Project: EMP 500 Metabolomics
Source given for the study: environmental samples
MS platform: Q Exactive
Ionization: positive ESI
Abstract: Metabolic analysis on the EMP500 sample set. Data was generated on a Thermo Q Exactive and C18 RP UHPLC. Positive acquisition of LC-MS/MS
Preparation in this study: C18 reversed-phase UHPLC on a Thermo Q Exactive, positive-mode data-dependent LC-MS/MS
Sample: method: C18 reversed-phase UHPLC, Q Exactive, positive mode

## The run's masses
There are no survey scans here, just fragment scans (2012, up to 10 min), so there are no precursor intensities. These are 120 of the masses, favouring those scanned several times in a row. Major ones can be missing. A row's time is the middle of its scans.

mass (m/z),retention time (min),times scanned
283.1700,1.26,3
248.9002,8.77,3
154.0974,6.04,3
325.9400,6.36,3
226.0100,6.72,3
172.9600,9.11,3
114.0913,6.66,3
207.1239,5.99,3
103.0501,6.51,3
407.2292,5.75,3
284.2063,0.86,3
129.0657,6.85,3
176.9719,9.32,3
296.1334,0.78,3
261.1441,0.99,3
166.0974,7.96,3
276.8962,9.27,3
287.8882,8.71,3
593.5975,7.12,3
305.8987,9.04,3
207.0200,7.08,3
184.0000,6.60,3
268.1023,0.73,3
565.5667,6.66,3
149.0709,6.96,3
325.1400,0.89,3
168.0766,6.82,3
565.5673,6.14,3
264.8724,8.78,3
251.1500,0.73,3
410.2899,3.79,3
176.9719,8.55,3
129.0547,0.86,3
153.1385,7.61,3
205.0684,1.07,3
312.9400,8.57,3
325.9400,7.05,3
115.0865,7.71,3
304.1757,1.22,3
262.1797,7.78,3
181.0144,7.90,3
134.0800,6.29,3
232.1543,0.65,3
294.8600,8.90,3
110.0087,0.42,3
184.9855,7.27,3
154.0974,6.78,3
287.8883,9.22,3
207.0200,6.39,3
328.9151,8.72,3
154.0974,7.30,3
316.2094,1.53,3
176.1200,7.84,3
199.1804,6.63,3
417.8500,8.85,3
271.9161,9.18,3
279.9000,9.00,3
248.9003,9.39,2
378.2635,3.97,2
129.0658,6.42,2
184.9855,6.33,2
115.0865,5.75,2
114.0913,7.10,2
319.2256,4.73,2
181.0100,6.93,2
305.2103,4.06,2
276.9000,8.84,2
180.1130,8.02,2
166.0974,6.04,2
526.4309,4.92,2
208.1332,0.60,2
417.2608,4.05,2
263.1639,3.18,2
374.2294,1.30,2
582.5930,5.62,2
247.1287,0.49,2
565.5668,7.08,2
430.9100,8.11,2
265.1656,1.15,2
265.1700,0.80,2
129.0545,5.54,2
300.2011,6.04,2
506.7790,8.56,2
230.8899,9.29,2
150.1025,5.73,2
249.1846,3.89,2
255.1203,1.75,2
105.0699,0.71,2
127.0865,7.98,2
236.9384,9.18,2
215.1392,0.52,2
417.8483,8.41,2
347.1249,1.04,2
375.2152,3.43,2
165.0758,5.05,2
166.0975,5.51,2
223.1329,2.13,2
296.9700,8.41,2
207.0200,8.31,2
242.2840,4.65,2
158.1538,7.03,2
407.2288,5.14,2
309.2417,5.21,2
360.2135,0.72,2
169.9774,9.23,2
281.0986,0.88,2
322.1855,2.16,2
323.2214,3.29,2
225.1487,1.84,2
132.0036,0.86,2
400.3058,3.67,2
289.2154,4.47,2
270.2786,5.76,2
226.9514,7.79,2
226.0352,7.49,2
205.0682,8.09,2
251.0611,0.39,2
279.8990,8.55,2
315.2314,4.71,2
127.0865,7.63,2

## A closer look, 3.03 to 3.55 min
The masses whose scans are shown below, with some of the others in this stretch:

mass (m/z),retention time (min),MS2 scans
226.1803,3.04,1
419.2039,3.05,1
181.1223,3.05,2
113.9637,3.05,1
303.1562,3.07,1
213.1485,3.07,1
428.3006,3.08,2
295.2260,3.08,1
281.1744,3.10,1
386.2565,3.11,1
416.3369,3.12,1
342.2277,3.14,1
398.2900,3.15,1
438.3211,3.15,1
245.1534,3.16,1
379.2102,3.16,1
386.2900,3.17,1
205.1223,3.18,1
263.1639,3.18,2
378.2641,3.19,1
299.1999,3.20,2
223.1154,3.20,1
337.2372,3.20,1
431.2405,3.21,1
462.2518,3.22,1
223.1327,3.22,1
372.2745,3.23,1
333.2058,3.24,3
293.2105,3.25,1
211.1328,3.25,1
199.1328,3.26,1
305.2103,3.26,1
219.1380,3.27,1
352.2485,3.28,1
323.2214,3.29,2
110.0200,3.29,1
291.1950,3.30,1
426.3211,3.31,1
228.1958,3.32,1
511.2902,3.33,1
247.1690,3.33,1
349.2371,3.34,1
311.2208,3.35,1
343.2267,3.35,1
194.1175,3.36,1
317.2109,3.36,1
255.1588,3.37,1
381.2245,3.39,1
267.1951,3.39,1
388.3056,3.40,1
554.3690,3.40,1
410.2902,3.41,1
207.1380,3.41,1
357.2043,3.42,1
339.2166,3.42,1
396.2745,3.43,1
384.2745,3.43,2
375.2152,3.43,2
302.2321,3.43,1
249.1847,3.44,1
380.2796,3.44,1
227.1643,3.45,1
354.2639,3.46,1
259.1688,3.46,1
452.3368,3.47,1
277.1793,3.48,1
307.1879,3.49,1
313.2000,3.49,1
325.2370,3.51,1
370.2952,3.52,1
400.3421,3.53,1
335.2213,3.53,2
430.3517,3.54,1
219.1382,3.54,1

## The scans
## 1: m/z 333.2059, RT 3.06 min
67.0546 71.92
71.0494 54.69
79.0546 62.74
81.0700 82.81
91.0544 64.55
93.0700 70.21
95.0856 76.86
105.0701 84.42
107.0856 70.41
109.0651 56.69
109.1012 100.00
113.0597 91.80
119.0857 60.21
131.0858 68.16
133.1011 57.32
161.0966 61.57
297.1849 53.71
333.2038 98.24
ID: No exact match. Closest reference: FA 18:4;O ([M+H-H2O]+ 275.2006), shifted by +58.0055 (+C2H2O2). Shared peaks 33, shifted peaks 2. Ion formula C20H29O4+. The scaffold is a hypothesis.
Peak assignments:
333.2038: C20H29O4+ (precursor)
133.1011: C10H13+
131.0858: C10H11+
119.0857: C9H11+
113.0597: C6H9O2+
109.1012: C8H13+
109.0651: C7H9O+
107.0856: C8H11+
105.0701: C8H9+
95.0856: C7H11+
93.0700: C7H9+
91.0544: C7H7+
81.0700: C6H9+
79.0546: C6H7+
67.0546: C5H7+

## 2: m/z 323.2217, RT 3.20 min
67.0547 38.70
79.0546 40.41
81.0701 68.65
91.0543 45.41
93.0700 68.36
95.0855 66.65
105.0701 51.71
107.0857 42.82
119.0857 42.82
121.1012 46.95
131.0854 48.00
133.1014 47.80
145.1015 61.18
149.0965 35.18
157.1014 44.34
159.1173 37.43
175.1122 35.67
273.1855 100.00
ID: Composition C19H31O4+; not identified further.
Peak assignments:
273.1855: C18H25O2+
175.1122: C12H15O+
159.1173: C12H15+
157.1014: C12H13+
149.0965: C10H13O+
145.1015: C11H13+
133.1014: C10H13+
131.0854: C10H11+
121.1012: C9H13+
119.0857: C9H11+
107.0857: C8H11+
105.0701: C8H9+
95.0855: C7H11+
93.0700: C7H9+
91.0543: C7H7+
81.0701: C6H9+
79.0546: C6H7+
67.0547: C5H7+

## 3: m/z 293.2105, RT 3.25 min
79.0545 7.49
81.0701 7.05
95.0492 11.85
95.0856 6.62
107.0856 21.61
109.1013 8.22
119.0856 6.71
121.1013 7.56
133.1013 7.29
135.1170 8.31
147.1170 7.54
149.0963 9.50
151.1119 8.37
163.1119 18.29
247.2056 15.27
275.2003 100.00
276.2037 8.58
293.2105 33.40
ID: Composition C18H29O3+; not identified further. Class: Fatty Acyls.
Chance of each structure for C18H28O3 [M+H]+:
FA 18:4+1O, CCC=CCC1C(=O)C=CC1CCCCCCCC(=O)O, p=0.07
8-[5-[(E)-hex-1-enyl]furan-2-yl]octanoic acid, CCCCC=Cc1ccc(CCCCCCCC(=O)O)o1, p=0.06
other, p=0.87
Peak assignments:
293.2105: C18H29O3+ (precursor)
275.2003: C18H27O2+ (loss of H2O)
247.2056: C17H27O+ (loss of CH2O2)
163.1119: C11H15O+
151.1119: C10H15O+
149.0963: C10H13O+
147.1170: C11H15+
135.1170: C10H15+
133.1013: C10H13+
121.1013: C9H13+
119.0856: C9H11+
109.1013: C8H13+
107.0856: C8H11+
95.0856: C7H11+
95.0492: C6H7O+
81.0701: C6H9+
79.0545: C6H7+

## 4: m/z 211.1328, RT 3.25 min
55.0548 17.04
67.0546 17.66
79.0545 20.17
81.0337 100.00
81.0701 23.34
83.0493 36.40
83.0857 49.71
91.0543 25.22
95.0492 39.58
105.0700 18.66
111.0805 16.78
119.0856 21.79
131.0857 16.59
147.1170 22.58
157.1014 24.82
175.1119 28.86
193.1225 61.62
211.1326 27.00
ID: Composition C12H19O3+; not identified further.
Peak assignments:
211.1326: C12H19O3+ (precursor)
193.1225: C12H17O2+ (loss of H2O)
175.1119: C12H15O+ (loss of 2 H2O)
157.1014: C12H13+ (loss of 3 H2O)
147.1170: C11H15+ (loss of CH2O2 + H2O)
131.0857: C10H11+
119.0856: C9H11+ (loss of C3H8O3)
111.0805: C7H11O+
105.0700: C8H9+
95.0492: C6H7O+
91.0543: C7H7+
83.0857: C6H11+
83.0493: C5H7O+
81.0701: C6H9+
81.0337: C5H5O+
79.0545: C6H7+
67.0546: C5H7+
55.0548: C4H7+

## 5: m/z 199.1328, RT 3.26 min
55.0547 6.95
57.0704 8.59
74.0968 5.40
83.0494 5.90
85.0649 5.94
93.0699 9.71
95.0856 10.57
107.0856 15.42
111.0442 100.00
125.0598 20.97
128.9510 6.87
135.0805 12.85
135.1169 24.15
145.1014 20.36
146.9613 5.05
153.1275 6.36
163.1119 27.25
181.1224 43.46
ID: Composition C11H19O3+; not identified further.
Peak assignments:
181.1224: C11H17O2+ (loss of H2O)
163.1119: C11H15O+ (loss of 2 H2O)
153.1275: C10H17O+ (loss of CH2O2)
145.1014: C11H13+ (loss of 3 H2O)
135.1169: C10H15+ (loss of CH2O2 + H2O)
135.0805: C9H11O+
125.0598: C7H9O2+ (loss of C4H10O)
111.0442: C6H7O2+ (loss of C5H12O)
107.0856: C8H11+ (loss of C3H8O3)
95.0856: C7H11+
93.0699: C7H9+
85.0649: C5H9O+
83.0494: C5H7O+
57.0704: C4H9+
55.0547: C4H7+

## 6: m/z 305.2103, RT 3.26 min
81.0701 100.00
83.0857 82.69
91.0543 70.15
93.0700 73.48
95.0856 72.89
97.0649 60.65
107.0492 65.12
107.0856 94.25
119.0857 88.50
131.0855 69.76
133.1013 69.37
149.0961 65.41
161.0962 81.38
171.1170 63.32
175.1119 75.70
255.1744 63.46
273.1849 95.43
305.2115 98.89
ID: Composition C19H29O3+; not identified further.
Peak assignments:
305.2115: C19H29O3+ (precursor)
273.1849: C18H25O2+ (loss of CH4O)
255.1744: C18H23O+
175.1119: C12H15O+
171.1170: C13H15+
161.0962: C11H13O+
149.0961: C10H13O+
133.1013: C10H13+
131.0855: C10H11+
119.0857: C9H11+
107.0856: C8H11+
107.0492: C7H7O+
97.0649: C6H9O+
95.0856: C7H11+
93.0700: C7H9+
91.0543: C7H7+
83.0857: C6H11+
81.0701: C6H9+

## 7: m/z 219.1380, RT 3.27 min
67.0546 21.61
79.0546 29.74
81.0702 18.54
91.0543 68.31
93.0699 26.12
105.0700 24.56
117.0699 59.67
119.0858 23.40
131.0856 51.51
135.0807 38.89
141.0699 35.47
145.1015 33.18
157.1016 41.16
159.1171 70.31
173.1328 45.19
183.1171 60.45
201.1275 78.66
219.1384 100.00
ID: Composition C14H19O2+; not identified further.
Peak assignments:
219.1384: C14H19O2+ (precursor)
201.1275: C14H17O+ (loss of H2O)
183.1171: C14H15+ (loss of 2 H2O)
173.1328: C13H17+ (loss of CH2O2)
159.1171: C12H15+ (loss of C2H4O2)
157.1016: C12H13+ (loss of C2H6O2)
145.1015: C11H13+ (loss of C3H6O2)
141.0699: C11H9+
135.0807: C9H11O+ (loss of C5H8O)
131.0856: C10H11+ (loss of C4H8O2)
119.0858: C9H11+
117.0699: C9H9+
105.0700: C8H9+
93.0699: C7H9+
91.0543: C7H7+
81.0702: C6H9+
79.0546: C6H7+
67.0546: C5H7+

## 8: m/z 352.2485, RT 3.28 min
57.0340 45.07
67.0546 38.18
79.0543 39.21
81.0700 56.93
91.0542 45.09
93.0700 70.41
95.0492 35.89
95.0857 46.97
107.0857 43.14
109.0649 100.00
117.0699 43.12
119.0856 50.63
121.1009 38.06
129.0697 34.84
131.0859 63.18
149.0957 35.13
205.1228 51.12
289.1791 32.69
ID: Likely formula C20H30O4 ([M+NH4]+, ion C20H34NO4+).
Peak assignments:
289.1791: C18H25O3+
205.1228: C13H17O2+
149.0957: C10H13O+
131.0859: C10H11+
129.0697: C10H9+
121.1009: C9H13+
119.0856: C9H11+
117.0699: C9H9+
109.0649: C7H9O+
107.0857: C8H11+
95.0857: C7H11+
95.0492: C6H7O+
93.0700: C7H9+
91.0542: C7H7+
81.0700: C6H9+
79.0543: C6H7+
67.0546: C5H7+
57.0340: C3H5O+

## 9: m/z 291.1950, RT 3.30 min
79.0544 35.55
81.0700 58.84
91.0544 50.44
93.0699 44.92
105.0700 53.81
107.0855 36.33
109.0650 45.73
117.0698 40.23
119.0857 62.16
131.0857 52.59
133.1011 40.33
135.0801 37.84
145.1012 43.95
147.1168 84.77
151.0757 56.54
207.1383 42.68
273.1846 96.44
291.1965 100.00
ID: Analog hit: FA 18:4+1O | CCC=CCC1C(=O)C=CC1CCCCCCCC(=O)O | [M+H-H2O]+ | delta +15.9949 | +O. (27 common, 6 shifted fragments) Ion formula C18H27O3+. The scaffold is a hypothesis.
Peak assignments:
291.1965: C18H27O3+ (precursor)
273.1846: C18H25O2+ (loss of H2O)
207.1383: C13H19O2+ (loss of C5H8O)
151.0757: C9H11O2+
147.1168: C11H15+
145.1012: C11H13+
135.0801: C9H11O+
133.1011: C10H13+
131.0857: C10H11+
119.0857: C9H11+
117.0698: C9H9+
109.0650: C7H9O+
107.0855: C8H11+
105.0700: C8H9+
93.0699: C7H9+
91.0544: C7H7+
81.0700: C6H9+
79.0544: C6H7+

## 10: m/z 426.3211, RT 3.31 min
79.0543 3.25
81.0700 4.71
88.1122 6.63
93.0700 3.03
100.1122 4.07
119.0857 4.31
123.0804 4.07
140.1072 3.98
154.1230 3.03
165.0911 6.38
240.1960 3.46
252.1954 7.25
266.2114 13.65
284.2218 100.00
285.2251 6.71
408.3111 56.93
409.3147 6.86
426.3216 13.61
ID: Composition C24H44NO5+; not identified further.
Peak assignments:
426.3216: C24H44NO5+ (precursor)
408.3111: C24H42NO4+ (loss of H2O)
284.2218: C16H30NO3+
266.2114: C16H28NO2+
252.1954: C15H26NO2+
165.0911: C10H13O2+
123.0804: C8H11O+
119.0857: C9H11+
100.1122: C6H14N+
88.1122: C5H14N+
81.0700: C6H9+

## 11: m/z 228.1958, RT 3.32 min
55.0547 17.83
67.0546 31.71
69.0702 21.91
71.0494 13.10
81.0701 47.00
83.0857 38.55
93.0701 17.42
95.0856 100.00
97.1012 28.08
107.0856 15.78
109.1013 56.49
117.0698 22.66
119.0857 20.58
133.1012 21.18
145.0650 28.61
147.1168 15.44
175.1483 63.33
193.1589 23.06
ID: Composition C13H26NO2+; not identified further. Class: Fatty Acyls.
Peak assignments:
193.1589: C13H21O+ (loss of H2O + NH3)
175.1483: C13H19+ (loss of 2 H2O + NH3)
147.1168: C11H15+
133.1012: C10H13+
119.0857: C9H11+
117.0698: C9H9+
109.1013: C8H13+
107.0856: C8H11+
97.1012: C7H13+
95.0856: C7H11+
93.0701: C7H9+
83.0857: C6H11+
81.0701: C6H9+
71.0494: C4H7O+
69.0702: C5H9+
67.0546: C5H7+
55.0547: C4H7+

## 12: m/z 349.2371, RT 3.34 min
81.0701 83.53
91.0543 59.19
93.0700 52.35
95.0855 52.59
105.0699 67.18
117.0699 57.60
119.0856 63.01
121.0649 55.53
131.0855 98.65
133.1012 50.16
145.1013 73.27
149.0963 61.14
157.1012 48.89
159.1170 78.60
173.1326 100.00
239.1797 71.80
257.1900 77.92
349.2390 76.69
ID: Composition C21H33O4+; not identified further.
Peak assignments:
349.2390: C21H33O4+ (precursor)
257.1900: C18H25O+ (loss of C3H8O3)
239.1797: C18H23+
173.1326: C13H17+
159.1170: C12H15+
157.1012: C12H13+
149.0963: C10H13O+
145.1013: C11H13+
133.1012: C10H13+
131.0855: C10H11+
121.0649: C8H9O+
119.0856: C9H11+
117.0699: C9H9+
105.0699: C8H9+
95.0855: C7H11+
93.0700: C7H9+
91.0543: C7H7+
81.0701: C6H9+

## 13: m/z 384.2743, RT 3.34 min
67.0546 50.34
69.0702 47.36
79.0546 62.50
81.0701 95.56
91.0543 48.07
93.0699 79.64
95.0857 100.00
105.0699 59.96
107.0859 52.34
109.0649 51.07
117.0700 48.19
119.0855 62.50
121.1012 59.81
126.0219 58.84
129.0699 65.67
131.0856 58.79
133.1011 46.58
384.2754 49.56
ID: Ion formula probably C21H38NO5+.
Peak assignments:
384.2754: C21H38NO5+ (precursor)
133.1011: C10H13+
131.0856: C10H11+
129.0699: C10H9+
121.1012: C9H13+
119.0855: C9H11+
117.0700: C9H9+
109.0649: C7H9O+
107.0859: C8H11+
105.0699: C8H9+
95.0857: C7H11+
93.0699: C7H9+
91.0543: C7H7+
81.0701: C6H9+
79.0546: C6H7+
69.0702: C5H9+
67.0546: C5H7+

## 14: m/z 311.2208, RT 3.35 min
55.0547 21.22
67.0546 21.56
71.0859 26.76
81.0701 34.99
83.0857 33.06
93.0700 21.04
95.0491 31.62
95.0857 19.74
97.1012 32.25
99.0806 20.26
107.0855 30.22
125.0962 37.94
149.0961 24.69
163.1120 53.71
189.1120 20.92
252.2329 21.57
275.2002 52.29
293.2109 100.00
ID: Composition C18H31O4+; not identified further. Class: Fatty Acyls.
Peak assignments:
293.2109: C18H29O3+ (loss of H2O)
275.2002: C18H27O2+ (loss of 2 H2O)
189.1120: C9H17O4+
163.1120: C11H15O+
149.0961: C10H13O+
125.0962: C8H13O+
107.0855: C8H11+
99.0806: C6H11O+
97.1012: C7H13+
95.0857: C7H11+
95.0491: C6H7O+
93.0700: C7H9+
83.0857: C6H11+
81.0701: C6H9+
71.0859: C5H11+
67.0546: C5H7+
55.0547: C4H7+

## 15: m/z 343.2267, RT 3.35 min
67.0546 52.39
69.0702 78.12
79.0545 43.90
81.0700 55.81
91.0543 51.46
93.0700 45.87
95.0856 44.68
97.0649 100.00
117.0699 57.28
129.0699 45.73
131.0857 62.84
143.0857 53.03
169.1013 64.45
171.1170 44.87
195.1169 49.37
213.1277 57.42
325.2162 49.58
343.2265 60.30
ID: Composition C22H31O3+; not identified further.
Peak assignments:
343.2265: C22H31O3+ (precursor)
325.2162: C22H29O2+ (loss of H2O)
213.1277: C15H17O+
195.1169: C15H15+
171.1170: C13H15+
169.1013: C13H13+
143.0857: C11H11+
131.0857: C10H11+
129.0699: C10H9+
117.0699: C9H9+
97.0649: C6H9O+
95.0856: C7H11+
93.0700: C7H9+
91.0543: C7H7+
81.0700: C6H9+
79.0545: C6H7+
69.0702: C5H9+
67.0546: C5H7+

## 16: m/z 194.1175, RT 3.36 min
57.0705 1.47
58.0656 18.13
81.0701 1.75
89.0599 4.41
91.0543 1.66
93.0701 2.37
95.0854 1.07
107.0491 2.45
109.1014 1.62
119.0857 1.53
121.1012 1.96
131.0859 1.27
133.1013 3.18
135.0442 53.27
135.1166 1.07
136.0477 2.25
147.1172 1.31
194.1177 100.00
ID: Composition C11H16NO2+; not identified further.
Peak assignments:
194.1177: C11H16NO2+ (precursor)
135.0442: C8H7O2+ (loss of C3H9N)
133.1013: C10H13+ (loss of CH3NO2)
107.0491: C7H7O+ (loss of C4H9NO)
93.0701: C7H9+
58.0656: C3H8N+

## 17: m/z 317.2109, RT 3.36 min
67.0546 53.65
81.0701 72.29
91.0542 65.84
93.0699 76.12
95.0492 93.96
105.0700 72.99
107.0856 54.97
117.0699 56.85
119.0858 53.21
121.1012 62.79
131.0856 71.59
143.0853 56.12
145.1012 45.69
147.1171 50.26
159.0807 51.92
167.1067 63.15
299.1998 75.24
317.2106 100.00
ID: Likely formula C20H28O3 ([M+H]+, ion C20H29O3+).
Chance of each structure for C20H28O3 [M+H]+:
CC(C)c1ccc2c(c1)C(O)CC1C(C)(C(=O)O)CCCC21C, p=0.07
other, p=0.93
Peak assignments:
317.2106: C20H29O3+ (precursor)
299.1998: C20H27O2+ (loss of H2O)
167.1067: C10H15O2+
159.0807: C11H11O+
147.1171: C11H15+
145.1012: C11H13+
143.0853: C11H11+
131.0856: C10H11+
121.1012: C9H13+
119.0858: C9H11+
117.0699: C9H9+
107.0856: C8H11+
105.0700: C8H9+
95.0492: C6H7O+
93.0699: C7H9+
91.0542: C7H7+
81.0701: C6H9+
67.0546: C5H7+

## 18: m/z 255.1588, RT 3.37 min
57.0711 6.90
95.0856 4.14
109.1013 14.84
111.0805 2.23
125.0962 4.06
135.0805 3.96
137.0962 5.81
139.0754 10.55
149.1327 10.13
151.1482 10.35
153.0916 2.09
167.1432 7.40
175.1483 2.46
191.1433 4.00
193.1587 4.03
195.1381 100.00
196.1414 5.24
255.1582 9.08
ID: Likely formula C14H22O4 ([M+H]+, ion C14H23O4+).
Peak assignments:
255.1582: C14H23O4+ (precursor)
195.1381: C12H19O2+ (loss of C2H4O2)
193.1587: C13H21O+ (loss of CH2O3)
191.1433: C13H19O+ (loss of CH2O2 + H2O)
167.1432: C11H19O+ (loss of C3H4O3)
151.1482: C11H19+
149.1327: C11H17+
139.0754: C8H11O2+
137.0962: C9H13O+
125.0962: C8H13O+
109.1013: C8H13+
95.0856: C7H11+

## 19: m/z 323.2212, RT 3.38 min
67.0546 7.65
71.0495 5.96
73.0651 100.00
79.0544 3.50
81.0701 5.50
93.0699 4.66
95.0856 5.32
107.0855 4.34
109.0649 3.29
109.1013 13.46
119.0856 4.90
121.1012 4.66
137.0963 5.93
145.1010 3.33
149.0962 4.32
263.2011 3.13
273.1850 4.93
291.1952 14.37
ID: Composition C19H31O4+; not identified further.
Peak assignments:
291.1952: C18H27O3+ (loss of CH4O)
273.1850: C18H25O2+
149.0962: C10H13O+
137.0963: C9H13O+
121.1012: C9H13+
119.0856: C9H11+
109.1013: C8H13+
107.0855: C8H11+
95.0856: C7H11+
93.0699: C7H9+
81.0701: C6H9+
73.0651: C4H9O+
71.0495: C4H7O+
67.0546: C5H7+

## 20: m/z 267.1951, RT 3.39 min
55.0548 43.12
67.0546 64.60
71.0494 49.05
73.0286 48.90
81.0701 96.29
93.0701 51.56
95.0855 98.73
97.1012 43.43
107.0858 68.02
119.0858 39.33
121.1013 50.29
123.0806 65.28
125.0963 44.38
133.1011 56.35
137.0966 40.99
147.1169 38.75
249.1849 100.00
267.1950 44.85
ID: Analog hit: FA 18:2;O3 | [M+H-2H2O]+ | delta -26.0157 | -C2H2. (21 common, 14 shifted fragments) Ion formula C16H27O3+. Treat the relationship as a lead only.
Peak assignments:
267.1950: C16H27O3+ (precursor)
249.1849: C16H25O2+ (loss of H2O)
147.1169: C11H15+
137.0966: C9H13O+
133.1011: C10H13+
125.0963: C8H13O+
123.0806: C8H11O+
121.1013: C9H13+
119.0858: C9H11+
107.0858: C8H11+
97.1012: C7H13+
95.0855: C7H11+
93.0701: C7H9+
81.0701: C6H9+
71.0494: C4H7O+
67.0546: C5H7+
55.0548: C4H7+

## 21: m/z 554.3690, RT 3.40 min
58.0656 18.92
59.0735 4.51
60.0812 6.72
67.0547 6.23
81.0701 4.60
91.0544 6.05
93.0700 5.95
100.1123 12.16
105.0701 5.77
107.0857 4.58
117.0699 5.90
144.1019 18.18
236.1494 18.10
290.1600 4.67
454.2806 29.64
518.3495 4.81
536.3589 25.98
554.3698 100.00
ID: Likely formula C30H51NO8 ([M+H]+, ion C30H52NO8+).
Peak assignments:
554.3698: C30H52NO8+ (precursor)
536.3589: C30H50NO7+ (loss of H2O)
518.3495: C30H48NO6+ (loss of 2 H2O)
454.2806: C24H40NO7+
290.1600: C13H24NO6+
236.1494: C10H22NO5+
144.1019: C7H14NO2+
117.0699: C9H9+
107.0857: C8H11+
105.0701: C8H9+
100.1123: C6H14N+
93.0700: C7H9+
91.0544: C7H7+
81.0701: C6H9+
67.0547: C5H7+
60.0812: C3H10N+
58.0656: C3H8N+

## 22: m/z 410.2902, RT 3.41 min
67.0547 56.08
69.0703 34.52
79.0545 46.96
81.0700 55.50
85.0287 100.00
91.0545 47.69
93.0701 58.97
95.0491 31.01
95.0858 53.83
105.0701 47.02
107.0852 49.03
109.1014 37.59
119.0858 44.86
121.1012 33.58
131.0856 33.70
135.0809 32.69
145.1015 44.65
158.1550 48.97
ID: Composition C23H40NO5+; not identified further.
Peak assignments:
145.1015: C11H13+
135.0809: C9H11O+
131.0856: C10H11+
121.1012: C9H13+
119.0858: C9H11+
109.1014: C8H13+
107.0852: C8H11+
105.0701: C8H9+
95.0858: C7H11+
95.0491: C6H7O+
93.0701: C7H9+
91.0545: C7H7+
85.0287: C4H5O2+
81.0700: C6H9+
79.0545: C6H7+
69.0703: C5H9+
67.0547: C5H7+

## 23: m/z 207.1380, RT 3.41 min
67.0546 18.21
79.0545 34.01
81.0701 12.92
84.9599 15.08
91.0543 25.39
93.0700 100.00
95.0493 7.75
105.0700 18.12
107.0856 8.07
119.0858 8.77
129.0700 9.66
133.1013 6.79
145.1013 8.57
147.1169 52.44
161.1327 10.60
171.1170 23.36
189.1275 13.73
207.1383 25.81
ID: Composition C13H19O2+; not identified further.
Peak assignments:
207.1383: C13H19O2+ (precursor)
189.1275: C13H17O+ (loss of H2O)
171.1170: C13H15+ (loss of 2 H2O)
161.1327: C12H17+ (loss of CH2O2)
147.1169: C11H15+ (loss of C2H4O2)
145.1013: C11H13+ (loss of C2H6O2)
133.1013: C10H13+ (loss of C3H6O2)
129.0700: C10H9+
119.0858: C9H11+ (loss of C4H8O2)
107.0856: C8H11+
105.0700: C8H9+
95.0493: C6H7O+
93.0700: C7H9+
91.0543: C7H7+
81.0701: C6H9+
79.0545: C6H7+
67.0546: C5H7+

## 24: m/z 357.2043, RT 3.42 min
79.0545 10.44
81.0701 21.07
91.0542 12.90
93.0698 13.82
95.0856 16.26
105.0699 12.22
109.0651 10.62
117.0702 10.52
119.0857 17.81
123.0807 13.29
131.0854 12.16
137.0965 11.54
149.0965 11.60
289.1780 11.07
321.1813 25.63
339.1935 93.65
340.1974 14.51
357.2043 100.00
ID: Composition C22H29O4+; not identified further.
Peak assignments:
357.2043: C22H29O4+ (precursor)
339.1935: C22H27O3+ (loss of H2O)
149.0965: C10H13O+
137.0965: C9H13O+
131.0854: C10H11+
123.0807: C8H11O+
119.0857: C9H11+
117.0702: C9H9+
109.0651: C7H9O+
105.0699: C8H9+
95.0856: C7H11+
93.0698: C7H9+
91.0542: C7H7+
81.0701: C6H9+
79.0545: C6H7+

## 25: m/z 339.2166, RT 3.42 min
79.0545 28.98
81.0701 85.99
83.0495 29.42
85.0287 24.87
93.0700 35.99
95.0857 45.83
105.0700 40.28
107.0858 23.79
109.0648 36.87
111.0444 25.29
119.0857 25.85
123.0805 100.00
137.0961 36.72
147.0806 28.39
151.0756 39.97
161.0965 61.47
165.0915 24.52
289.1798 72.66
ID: Likely formula C19H30O5 ([M+H]+, ion C19H31O5+).
Peak assignments:
289.1798: C18H25O3+
165.0915: C10H13O2+
161.0965: C11H13O+
151.0756: C9H11O2+
147.0806: C10H11O+
137.0961: C9H13O+
123.0805: C8H11O+
119.0857: C9H11+
111.0444: C6H7O2+
109.0648: C7H9O+
107.0858: C8H11+
105.0700: C8H9+
95.0857: C7H11+
93.0700: C7H9+
85.0287: C4H5O2+
83.0495: C5H7O+
81.0701: C6H9+
79.0545: C6H7+

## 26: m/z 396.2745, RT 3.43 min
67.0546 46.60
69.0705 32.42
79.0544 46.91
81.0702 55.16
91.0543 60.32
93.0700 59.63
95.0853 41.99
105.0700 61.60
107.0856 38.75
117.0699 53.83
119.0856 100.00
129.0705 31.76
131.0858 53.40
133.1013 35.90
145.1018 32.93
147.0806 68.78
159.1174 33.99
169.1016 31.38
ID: Composition C22H38NO5+; not identified further.
Peak assignments:
169.1016: C13H13+
159.1174: C12H15+
147.0806: C10H11O+
145.1018: C11H13+
133.1013: C10H13+
131.0858: C10H11+
129.0705: C10H9+
119.0856: C9H11+
117.0699: C9H9+
107.0856: C8H11+
105.0700: C8H9+
95.0853: C7H11+
93.0700: C7H9+
91.0543: C7H7+
81.0702: C6H9+
79.0544: C6H7+
69.0705: C5H9+
67.0546: C5H7+

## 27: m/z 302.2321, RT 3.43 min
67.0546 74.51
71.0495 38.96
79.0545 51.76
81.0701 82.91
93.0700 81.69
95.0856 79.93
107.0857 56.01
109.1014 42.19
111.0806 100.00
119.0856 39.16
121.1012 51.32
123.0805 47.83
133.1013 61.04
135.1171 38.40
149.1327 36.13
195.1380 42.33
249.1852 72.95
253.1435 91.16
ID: Likely formula C16H28O4 ([M+NH4]+, ion C16H32NO4+).
Peak assignments:
249.1852: C16H25O2+ (loss of 2 H2O + NH3)
149.1327: C11H17+
135.1171: C10H15+
133.1013: C10H13+
123.0805: C8H11O+
121.1012: C9H13+
119.0856: C9H11+
111.0806: C7H11O+
109.1014: C8H13+
107.0857: C8H11+
95.0856: C7H11+
93.0700: C7H9+
81.0701: C6H9+
79.0545: C6H7+
71.0495: C4H7O+
67.0546: C5H7+

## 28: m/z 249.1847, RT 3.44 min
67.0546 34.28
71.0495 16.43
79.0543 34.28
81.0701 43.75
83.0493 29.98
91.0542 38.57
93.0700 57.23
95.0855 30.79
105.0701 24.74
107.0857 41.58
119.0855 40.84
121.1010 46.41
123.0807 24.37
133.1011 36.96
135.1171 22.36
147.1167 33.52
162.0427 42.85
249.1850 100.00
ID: Appears at about the same time as scan 27, and together they fit one molecule, C16H28O4, as [M+NH4]+ there and [M+H-2H2O]+ here. So this ion is probably C16H25O2+.
Peak assignments:
249.1850: C16H25O2+ (precursor)
147.1167: C11H15+
135.1171: C10H15+
133.1011: C10H13+
123.0807: C8H11O+
121.1010: C9H13+
119.0855: C9H11+
107.0857: C8H11+
105.0701: C8H9+
95.0855: C7H11+
93.0700: C7H9+
91.0542: C7H7+
83.0493: C5H7O+
81.0701: C6H9+
79.0543: C6H7+
71.0495: C4H7O+
67.0546: C5H7+

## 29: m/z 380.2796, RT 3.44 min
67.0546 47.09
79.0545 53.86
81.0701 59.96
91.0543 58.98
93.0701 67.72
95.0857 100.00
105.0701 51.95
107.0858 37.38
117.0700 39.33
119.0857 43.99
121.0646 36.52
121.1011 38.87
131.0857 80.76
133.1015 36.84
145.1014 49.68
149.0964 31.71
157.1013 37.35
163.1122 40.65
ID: Composition C22H38NO4+; not identified further.
Peak assignments:
163.1122: C11H15O+
157.1013: C12H13+
149.0964: C10H13O+
145.1014: C11H13+
133.1015: C10H13+
131.0857: C10H11+
121.1011: C9H13+
121.0646: C8H9O+
119.0857: C9H11+
117.0700: C9H9+
107.0858: C8H11+
105.0701: C8H9+
95.0857: C7H11+
93.0701: C7H9+
91.0543: C7H7+
81.0701: C6H9+
79.0545: C6H7+
67.0546: C5H7+

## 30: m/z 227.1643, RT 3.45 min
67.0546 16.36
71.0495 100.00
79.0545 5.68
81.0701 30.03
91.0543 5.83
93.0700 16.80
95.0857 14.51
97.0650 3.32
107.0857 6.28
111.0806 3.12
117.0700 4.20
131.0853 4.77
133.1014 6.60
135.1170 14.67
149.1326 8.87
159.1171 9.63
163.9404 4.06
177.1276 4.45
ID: Composition C13H23O3+; not identified further. Class: Fatty Acyls.
Peak assignments:
177.1276: C12H17O+
159.1171: C12H15+
149.1326: C11H17+ (loss of C2H6O3)
135.1170: C10H15+ (loss of C3H8O3)
133.1014: C10H13+
131.0853: C10H11+
117.0700: C9H9+
107.0857: C8H11+
95.0857: C7H11+
93.0700: C7H9+
91.0543: C7H7+
81.0701: C6H9+
79.0545: C6H7+
71.0495: C4H7O+
67.0546: C5H7+

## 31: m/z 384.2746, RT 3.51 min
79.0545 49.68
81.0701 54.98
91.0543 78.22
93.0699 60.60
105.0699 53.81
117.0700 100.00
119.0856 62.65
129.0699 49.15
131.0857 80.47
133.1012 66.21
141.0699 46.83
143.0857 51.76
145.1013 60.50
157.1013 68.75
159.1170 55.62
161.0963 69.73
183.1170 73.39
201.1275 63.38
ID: Likely formula C21H34O5 ([M+NH4]+, ion C21H38NO5+).
Peak assignments:
201.1275: C14H17O+
183.1170: C14H15+
161.0963: C11H13O+
159.1170: C12H15+
157.1013: C12H13+
145.1013: C11H13+
143.0857: C11H11+
141.0699: C11H9+
133.1012: C10H13+
131.0857: C10H11+
129.0699: C10H9+
119.0856: C9H11+
117.0700: C9H9+
105.0699: C8H9+
93.0699: C7H9+
91.0543: C7H7+
81.0701: C6H9+
79.0545: C6H7+

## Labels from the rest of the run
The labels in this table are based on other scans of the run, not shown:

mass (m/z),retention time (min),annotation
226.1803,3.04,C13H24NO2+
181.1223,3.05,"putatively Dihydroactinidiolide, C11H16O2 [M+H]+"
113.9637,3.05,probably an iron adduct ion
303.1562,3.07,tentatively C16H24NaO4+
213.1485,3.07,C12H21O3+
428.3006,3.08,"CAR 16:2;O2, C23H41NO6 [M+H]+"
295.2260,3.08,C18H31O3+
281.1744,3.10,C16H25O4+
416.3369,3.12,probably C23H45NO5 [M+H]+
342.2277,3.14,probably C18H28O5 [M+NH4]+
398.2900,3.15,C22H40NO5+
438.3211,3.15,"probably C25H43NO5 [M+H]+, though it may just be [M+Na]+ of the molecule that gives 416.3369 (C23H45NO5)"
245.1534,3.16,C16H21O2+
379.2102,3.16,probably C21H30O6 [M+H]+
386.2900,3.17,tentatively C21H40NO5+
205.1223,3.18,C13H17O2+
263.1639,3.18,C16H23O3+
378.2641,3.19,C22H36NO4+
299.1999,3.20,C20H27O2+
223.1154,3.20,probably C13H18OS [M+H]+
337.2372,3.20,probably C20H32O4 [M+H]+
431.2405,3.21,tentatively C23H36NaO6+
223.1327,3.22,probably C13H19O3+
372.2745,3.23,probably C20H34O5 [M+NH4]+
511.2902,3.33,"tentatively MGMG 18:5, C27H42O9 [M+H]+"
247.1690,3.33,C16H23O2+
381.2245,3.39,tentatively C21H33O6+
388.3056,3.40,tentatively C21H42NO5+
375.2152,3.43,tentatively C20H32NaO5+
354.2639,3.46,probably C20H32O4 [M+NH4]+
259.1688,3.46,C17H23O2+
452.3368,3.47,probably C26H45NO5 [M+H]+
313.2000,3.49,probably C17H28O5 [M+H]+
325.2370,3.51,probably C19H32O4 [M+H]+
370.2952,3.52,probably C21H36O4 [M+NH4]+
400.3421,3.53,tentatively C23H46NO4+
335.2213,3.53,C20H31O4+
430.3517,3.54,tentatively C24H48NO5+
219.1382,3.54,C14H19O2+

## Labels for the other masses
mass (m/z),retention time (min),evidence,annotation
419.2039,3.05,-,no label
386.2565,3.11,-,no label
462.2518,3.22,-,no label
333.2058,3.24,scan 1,C20H29O4+
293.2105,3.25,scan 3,C18H29O3+
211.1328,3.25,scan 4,C12H19O3+
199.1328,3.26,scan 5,C11H19O3+
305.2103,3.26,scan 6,C19H29O3+
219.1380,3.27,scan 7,C14H19O2+
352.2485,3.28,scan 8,probably C20H30O4 [M+NH4]+
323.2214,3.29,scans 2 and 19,C19H31O4+
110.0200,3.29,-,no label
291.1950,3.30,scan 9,C18H27O3+
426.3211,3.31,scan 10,C24H44NO5+
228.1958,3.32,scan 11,C13H26NO2+
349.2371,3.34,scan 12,C21H33O4+
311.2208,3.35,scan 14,C18H31O4+
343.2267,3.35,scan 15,C22H31O3+
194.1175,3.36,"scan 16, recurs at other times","C11H16NO2+ (perhaps background, or a peak's tail)"
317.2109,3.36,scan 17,probably C20H28O3 [M+H]+
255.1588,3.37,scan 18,probably C14H22O4 [M+H]+
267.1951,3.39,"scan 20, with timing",probably [M+H-H2O]+ of the molecule that gives 302.2321 (C16H28O4)
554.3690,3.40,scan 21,probably C30H51NO8 [M+H]+
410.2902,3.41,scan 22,C23H40NO5+
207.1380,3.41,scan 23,C13H19O2+
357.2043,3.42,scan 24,C22H29O4+
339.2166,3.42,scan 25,probably C19H30O5 [M+H]+
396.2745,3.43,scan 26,C22H38NO5+
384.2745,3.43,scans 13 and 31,probably C21H34O5 [M+NH4]+
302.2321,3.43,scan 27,probably C16H28O4 [M+NH4]+
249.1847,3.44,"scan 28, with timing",probably [M+H-2H2O]+ of the molecule that gives 302.2321 (C16H28O4)
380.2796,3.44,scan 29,C22H38NO4+
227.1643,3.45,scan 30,C13H23O3+
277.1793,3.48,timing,probably [M+H-2H2O]+ of the molecule that gives 313.2000 (C17H28O5)
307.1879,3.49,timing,probably [M+Na]+ of the molecule that gives 302.2321 (C16H28O4)

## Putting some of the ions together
- At 3.43 min, 4 masses probably come from one molecule, C16H28O4: 302.2321 [M+NH4]+, 307.1879 [M+Na]+, 267.1951 [M+H-H2O]+ and 249.1847 [M+H-2H2O]+.
- At 3.49 min, 2 masses probably come from one molecule, C17H28O5: 313.2000 [M+H]+ and 277.1793 [M+H-2H2O]+.